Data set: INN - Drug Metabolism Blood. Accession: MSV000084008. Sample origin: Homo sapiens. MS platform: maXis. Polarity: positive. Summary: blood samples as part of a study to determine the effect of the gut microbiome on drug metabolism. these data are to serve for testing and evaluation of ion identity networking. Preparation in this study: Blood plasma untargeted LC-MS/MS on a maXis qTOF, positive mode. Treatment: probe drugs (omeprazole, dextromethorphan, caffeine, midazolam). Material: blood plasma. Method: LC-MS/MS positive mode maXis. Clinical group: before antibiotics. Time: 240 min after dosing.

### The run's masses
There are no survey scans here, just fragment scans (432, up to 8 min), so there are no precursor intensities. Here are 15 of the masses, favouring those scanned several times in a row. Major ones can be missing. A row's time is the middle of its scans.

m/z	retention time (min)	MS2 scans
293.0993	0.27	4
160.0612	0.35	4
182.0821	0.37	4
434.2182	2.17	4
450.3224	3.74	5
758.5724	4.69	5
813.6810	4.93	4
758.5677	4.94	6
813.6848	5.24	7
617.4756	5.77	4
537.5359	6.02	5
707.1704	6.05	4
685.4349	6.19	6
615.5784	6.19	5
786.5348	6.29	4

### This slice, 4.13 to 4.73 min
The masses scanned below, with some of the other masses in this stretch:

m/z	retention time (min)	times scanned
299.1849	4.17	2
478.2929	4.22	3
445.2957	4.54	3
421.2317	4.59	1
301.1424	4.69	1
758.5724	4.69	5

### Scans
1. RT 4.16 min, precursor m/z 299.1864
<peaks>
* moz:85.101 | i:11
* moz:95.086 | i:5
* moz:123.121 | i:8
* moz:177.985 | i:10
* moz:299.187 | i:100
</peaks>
Tentative composition C16H27O5+.

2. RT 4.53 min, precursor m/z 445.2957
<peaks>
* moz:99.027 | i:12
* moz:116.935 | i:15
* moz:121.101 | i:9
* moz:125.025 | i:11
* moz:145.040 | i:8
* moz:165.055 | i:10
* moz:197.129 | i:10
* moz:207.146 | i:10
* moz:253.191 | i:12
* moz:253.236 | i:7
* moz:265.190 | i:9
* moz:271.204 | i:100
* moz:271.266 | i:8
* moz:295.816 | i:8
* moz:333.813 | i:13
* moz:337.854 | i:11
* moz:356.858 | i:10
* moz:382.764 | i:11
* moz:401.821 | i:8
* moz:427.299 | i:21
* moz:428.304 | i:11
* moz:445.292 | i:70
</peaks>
Composition C27H41O5+; not identified further. This scan alone may not settle the call.

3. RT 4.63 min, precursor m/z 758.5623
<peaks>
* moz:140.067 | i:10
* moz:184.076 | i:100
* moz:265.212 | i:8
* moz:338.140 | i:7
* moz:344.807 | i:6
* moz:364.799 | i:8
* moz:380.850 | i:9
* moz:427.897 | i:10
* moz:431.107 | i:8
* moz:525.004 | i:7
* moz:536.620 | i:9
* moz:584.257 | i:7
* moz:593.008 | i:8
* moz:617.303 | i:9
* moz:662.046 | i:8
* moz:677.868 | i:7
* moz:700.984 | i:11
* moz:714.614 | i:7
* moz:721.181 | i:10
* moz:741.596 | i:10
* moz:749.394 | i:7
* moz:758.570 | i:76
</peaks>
Probably PC 34:2, C42H80NO8P, as [M+H]+. This scan alone may not settle the call. Confidence 0.70.
Peak formulas, by exact mass:
m/z 184.076 C12H10NO+
m/z 758.570 C42H81NO8P+ precursor

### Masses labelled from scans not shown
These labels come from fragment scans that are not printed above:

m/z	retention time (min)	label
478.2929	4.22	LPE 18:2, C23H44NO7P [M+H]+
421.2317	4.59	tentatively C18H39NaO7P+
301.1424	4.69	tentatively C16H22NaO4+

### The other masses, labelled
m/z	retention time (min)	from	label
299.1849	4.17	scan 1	tentatively C16H27O5+
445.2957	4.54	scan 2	probably C27H41O5+
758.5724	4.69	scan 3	likely PC 34:2, C42H80NO8P [M+H]+